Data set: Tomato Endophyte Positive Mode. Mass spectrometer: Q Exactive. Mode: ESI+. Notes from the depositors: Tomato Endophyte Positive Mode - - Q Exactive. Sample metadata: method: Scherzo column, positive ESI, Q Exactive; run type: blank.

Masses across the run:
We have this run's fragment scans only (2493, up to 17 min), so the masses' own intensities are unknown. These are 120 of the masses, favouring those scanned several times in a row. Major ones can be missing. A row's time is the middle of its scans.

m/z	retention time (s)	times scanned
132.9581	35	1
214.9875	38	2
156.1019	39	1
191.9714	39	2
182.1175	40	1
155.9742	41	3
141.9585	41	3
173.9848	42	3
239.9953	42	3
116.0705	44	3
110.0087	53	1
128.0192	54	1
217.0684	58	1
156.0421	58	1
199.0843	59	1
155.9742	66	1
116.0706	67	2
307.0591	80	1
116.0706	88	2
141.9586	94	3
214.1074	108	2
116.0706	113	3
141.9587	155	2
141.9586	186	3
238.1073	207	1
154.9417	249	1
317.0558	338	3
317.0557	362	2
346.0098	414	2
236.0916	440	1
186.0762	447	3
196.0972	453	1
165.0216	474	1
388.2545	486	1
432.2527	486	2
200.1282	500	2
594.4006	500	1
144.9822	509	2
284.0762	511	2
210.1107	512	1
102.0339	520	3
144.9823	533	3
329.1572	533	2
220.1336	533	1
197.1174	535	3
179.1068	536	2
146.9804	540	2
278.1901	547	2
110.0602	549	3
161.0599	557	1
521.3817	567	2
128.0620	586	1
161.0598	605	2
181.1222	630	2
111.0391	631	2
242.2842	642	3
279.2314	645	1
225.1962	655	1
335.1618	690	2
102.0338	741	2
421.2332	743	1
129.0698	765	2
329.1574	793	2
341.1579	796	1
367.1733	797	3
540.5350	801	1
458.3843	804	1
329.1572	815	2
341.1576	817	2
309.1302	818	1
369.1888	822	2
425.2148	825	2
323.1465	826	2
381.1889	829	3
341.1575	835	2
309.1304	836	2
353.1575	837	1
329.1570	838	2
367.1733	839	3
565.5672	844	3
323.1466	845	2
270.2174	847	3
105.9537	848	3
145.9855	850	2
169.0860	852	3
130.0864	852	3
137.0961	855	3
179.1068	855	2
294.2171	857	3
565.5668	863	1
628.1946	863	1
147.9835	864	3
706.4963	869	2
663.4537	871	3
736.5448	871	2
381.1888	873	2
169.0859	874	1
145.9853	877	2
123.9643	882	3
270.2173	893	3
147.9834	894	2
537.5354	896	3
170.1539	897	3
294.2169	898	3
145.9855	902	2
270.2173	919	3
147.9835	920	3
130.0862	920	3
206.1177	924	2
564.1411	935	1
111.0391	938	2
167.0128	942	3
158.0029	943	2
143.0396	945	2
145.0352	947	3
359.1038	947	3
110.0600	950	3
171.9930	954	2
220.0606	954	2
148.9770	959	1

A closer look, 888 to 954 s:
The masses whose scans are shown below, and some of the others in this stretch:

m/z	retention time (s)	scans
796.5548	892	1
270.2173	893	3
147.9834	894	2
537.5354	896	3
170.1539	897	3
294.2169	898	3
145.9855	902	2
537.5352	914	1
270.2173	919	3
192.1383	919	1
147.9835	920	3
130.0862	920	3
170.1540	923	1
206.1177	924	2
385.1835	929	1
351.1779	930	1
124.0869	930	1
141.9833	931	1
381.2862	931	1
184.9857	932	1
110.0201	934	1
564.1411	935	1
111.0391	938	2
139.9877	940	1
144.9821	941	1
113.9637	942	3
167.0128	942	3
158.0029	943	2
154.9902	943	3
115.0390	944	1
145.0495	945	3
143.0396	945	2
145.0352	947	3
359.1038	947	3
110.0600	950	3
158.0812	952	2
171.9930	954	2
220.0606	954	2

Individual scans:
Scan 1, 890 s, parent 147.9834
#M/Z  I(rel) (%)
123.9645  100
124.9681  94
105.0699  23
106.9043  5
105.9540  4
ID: Reads as inorganic or metal-containing ion.

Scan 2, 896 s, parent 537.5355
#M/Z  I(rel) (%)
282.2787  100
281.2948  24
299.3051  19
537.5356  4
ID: Likely N-[2-(hexadecanoylamino)ethyl]hexadecanamide, CCCCCCCCCCCCCCCC(=O)NCCNC(=O)CCCCCCCCCCCCCCC or a close isomer (C34H68N2O2, [M+H]+).
Peaks:
  281.2948 C18H37N2+
  282.2787 C18H36NO+
  299.3051 C18H39N2O+
  537.5356 C34H69N2O2+ (precursor)

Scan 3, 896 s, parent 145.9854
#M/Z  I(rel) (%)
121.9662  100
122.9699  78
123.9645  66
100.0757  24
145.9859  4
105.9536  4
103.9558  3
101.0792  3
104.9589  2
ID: Reads as inorganic or metal-containing ion.

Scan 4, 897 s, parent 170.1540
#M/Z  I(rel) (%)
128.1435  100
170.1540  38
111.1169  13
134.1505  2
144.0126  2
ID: Ion C10H20NO+, likely [M+H]+ of C10H19NO; structure open.
Peaks:
  111.1169 C8H15+ (C2H5NO lost)
  128.1435 C8H18N+ (C2H2O lost)
  170.1540 C10H20NO+ (precursor)

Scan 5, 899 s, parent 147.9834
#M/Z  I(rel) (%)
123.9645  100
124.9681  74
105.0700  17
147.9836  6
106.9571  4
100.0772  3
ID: Reads as inorganic or metal-containing ion.

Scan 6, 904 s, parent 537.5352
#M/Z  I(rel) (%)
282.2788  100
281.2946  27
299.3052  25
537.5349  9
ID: Likely N-[2-(hexadecanoylamino)ethyl]hexadecanamide, CCCCCCCCCCCCCCCC(=O)NCCNC(=O)CCCCCCCCCCCCCCC or a close isomer (C34H68N2O2, [M+H]+).
Peaks:
  281.2946 C18H37N2+
  282.2788 C18H36NO+
  299.3052 C18H39N2O+
  537.5349 C34H69N2O2+ (precursor)

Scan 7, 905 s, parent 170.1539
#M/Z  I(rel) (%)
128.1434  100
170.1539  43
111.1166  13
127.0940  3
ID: Ion C10H20NO+, likely [M+H]+ of C10H19NO; structure open.
Peaks:
  111.1166 C8H15+ (C2H5NO lost)
  128.1434 C8H18N+ (C2H2O lost)
  170.1539 C10H20NO+ (precursor)

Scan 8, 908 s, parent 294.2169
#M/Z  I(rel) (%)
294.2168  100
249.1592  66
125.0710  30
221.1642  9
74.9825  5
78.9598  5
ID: Precursor loses C2H7N to 249.1592. By mass alone: 125.0710 C6H9N2O+. Ranked ion formulas (unconfirmed): C16H28N3O2+ 0.20. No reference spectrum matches.

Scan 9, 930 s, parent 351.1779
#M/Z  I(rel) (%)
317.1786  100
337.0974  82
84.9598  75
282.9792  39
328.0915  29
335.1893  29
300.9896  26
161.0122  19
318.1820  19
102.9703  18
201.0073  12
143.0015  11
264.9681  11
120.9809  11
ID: Ion formula probably C17H28NaO6+. Much of the strong signal is not assigned to this ion.

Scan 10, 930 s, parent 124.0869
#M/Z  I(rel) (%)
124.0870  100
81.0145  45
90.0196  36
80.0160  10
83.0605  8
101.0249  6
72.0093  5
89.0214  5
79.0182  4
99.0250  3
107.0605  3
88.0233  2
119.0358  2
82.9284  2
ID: Ion C6H10N3+, likely [M+H]+ of C6H9N3; structure open.

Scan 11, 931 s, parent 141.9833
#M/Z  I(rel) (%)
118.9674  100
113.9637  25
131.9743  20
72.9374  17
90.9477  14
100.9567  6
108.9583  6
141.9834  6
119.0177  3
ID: Reads as inorganic or metal-containing ion.

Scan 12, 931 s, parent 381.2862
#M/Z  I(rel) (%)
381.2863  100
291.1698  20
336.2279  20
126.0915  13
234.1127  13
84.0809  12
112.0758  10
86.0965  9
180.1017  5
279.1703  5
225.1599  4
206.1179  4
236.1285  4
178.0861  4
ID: Precursor loses C2H7N to 336.2279. By mass alone: 126.0915 C7H12NO+, 112.0758 C6H10NO+, 86.0965 C5H12N+, 84.0809 C5H10N+. Possible markers: 86.0965 (leucine or isoleucine immonium), 84.0809 (lysine or pipecolate immonium). Ranked ion formulas (unconfirmed): C20H37N4O3+ 0.17. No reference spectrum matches.

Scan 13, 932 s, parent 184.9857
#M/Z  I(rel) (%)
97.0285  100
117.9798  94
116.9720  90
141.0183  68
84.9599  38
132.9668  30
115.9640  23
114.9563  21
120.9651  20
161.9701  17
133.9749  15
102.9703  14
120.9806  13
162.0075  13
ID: Reads as inorganic or metal-containing ion. A better scan would help confirm this.

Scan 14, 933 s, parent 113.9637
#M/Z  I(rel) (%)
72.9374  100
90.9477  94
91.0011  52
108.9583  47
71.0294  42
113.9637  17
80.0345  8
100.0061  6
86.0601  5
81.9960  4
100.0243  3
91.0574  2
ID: Probably not a sample metabolite as such: iron adduct ion, FeC2H4NO+.

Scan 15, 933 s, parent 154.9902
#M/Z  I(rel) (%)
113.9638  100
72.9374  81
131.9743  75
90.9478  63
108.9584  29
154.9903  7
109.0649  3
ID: Reads as inorganic or metal-containing ion.

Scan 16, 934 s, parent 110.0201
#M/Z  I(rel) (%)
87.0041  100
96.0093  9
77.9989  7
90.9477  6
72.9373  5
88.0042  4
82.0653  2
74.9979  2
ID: Reads as inorganic or metal-containing ion.

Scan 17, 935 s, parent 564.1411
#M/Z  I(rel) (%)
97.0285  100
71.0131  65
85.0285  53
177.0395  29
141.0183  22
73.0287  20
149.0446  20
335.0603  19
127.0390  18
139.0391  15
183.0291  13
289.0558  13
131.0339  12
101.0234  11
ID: The ion is C18H30NO19+.
Peaks:
  71.0131 C3H3O2+
  73.0287 C3H5O2+
  85.0285 C4H5O2+
  97.0285 C5H5O2+
  101.0234 C4H5O3+
  127.0390 C6H7O3+
  131.0339 C5H7O4+
  139.0391 C7H7O3+
  141.0183 C6H5O4+
  149.0446 C5H9O5+
  177.0395 C6H9O6+
  183.0291 C8H7O5+
  289.0558 C11H13O9+
  335.0603 C12H15O11+

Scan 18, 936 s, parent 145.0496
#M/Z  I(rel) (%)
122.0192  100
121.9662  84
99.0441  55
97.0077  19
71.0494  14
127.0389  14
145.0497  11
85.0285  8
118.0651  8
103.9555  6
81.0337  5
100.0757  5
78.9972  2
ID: The ion is C6H9O4+. Much of the strong signal is not assigned to this ion.

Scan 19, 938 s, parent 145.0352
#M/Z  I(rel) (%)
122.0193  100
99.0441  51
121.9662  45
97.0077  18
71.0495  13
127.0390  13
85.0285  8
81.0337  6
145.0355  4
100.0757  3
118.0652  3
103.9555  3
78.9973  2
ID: By mass alone: 99.0441 C5H7O2+, 85.0285 C4H5O2+. No confident formula. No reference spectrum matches.

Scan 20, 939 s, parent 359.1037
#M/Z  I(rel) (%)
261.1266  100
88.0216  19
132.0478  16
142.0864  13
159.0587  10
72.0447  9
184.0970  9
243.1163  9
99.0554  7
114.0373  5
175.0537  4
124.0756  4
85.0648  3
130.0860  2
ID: Tentatively Phosphopantetheine, CC(C)(COP(=O)(O)O)C(O)C(=O)NCCC(=O)NCCS (C11H23N2O7PS, [M+H]+). Class: Organic phosphoric acids and derivatives.
Peaks:
  72.0447 C3H6NO+
  88.0216 C3H6NS+
  99.0554 C4H7N2O+
  114.0373 C5H8NS+
  124.0756 C7H10NO+
  132.0478 C5H10NOS+
  142.0864 C7H12NO2+
  159.0587 C6H11N2OS+
  175.0537 C6H11N2O2S+
  184.0970 C9H14NO3+
  261.1266 C11H21N2O3S+ (H3PO4 lost)
Candidates for C11H23N2O7PS [M+H]+, with the chance of each:
  Phosphopantetheine, CC(C)(COP(=O)(O)O)C(O)C(=O)NCCC(=O)NCCS, p=65%
  not listed, p=35%

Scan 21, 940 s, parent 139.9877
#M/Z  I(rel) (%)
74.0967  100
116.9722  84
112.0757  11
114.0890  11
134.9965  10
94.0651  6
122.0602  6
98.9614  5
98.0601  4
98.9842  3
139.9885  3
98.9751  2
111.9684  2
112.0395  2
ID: Reads as inorganic or metal-containing ion. A better scan would help confirm this.

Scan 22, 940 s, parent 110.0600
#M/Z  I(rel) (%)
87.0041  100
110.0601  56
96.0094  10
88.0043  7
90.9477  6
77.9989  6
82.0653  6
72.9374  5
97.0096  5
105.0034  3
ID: Ion formula probably C6H8NO+. Much of the strong signal is not assigned to this ion.

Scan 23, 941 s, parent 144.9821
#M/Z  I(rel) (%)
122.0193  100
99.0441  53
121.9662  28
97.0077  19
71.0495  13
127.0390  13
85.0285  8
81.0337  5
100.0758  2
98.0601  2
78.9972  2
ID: Reads as inorganic or metal-containing ion. A better scan would help confirm this.

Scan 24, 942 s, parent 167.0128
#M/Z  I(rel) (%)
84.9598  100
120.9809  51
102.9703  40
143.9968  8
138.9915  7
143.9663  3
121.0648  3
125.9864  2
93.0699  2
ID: Reads as inorganic or metal-containing ion.

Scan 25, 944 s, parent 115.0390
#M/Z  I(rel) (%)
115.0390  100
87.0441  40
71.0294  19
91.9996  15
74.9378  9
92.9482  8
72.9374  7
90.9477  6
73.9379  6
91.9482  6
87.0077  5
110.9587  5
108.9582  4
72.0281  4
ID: Ion C5H7O3+, likely [M+H]+ of C5H6O3; structure open.

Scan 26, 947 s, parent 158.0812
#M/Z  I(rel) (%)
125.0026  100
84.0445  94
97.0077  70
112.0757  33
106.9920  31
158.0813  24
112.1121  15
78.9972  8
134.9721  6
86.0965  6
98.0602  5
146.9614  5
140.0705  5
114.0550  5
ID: The ion is C7H12NO3+. Much of the strong signal is not assigned to this ion.

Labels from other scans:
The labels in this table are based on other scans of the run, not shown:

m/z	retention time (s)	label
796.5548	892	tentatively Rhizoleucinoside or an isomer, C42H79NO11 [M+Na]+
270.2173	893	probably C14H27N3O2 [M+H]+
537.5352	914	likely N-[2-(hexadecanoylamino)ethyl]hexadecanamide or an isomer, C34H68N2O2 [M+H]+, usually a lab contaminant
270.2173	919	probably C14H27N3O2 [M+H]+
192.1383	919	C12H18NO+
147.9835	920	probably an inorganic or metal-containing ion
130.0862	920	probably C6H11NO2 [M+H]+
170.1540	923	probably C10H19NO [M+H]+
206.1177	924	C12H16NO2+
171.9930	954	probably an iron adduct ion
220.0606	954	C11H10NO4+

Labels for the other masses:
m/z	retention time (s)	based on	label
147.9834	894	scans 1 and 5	probably an inorganic or metal-containing ion
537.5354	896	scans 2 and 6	likely N-[2-(hexadecanoylamino)ethyl]hexadecanamide or an isomer, C34H68N2O2 [M+H]+, usually a lab contaminant
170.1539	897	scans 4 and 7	probably C10H19NO [M+H]+
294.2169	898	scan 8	unlabelled
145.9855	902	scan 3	probably an inorganic or metal-containing ion
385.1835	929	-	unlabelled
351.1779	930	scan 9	tentatively C17H28NaO6+ (the spectrum may be mixed)
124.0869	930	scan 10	probably C6H9N3 [M+H]+
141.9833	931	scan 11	probably an inorganic or metal-containing ion
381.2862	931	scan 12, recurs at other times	unlabelled (perhaps background, or a peak's tail)
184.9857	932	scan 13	probably an inorganic or metal-containing ion
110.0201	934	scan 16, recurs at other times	probably an inorganic or metal-containing ion (perhaps background, or a peak's tail)
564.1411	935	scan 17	C18H30NO19+
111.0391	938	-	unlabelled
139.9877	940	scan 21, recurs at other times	probably an inorganic or metal-containing ion (perhaps background, or a peak's tail)
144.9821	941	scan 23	probably an inorganic or metal-containing ion
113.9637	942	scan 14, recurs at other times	probably an iron adduct ion (perhaps background, or a peak's tail)
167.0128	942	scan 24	probably an inorganic or metal-containing ion
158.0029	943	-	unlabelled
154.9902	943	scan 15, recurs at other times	probably an inorganic or metal-containing ion (perhaps background, or a peak's tail)
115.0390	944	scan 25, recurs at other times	probably C5H6O3 [M+H]+ (perhaps background, or a peak's tail)
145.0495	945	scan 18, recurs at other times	probably C6H9O4+ (the spectrum may be mixed) (perhaps background, or a peak's tail)
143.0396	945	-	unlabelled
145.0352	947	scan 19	unlabelled
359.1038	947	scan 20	tentatively Phosphopantetheine, C11H23N2O7PS [M+H]+
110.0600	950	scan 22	tentatively C6H8NO+ (the spectrum may be mixed)
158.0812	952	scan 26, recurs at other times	probably C7H12NO3+ (the spectrum may be mixed) (perhaps background, or a peak's tail)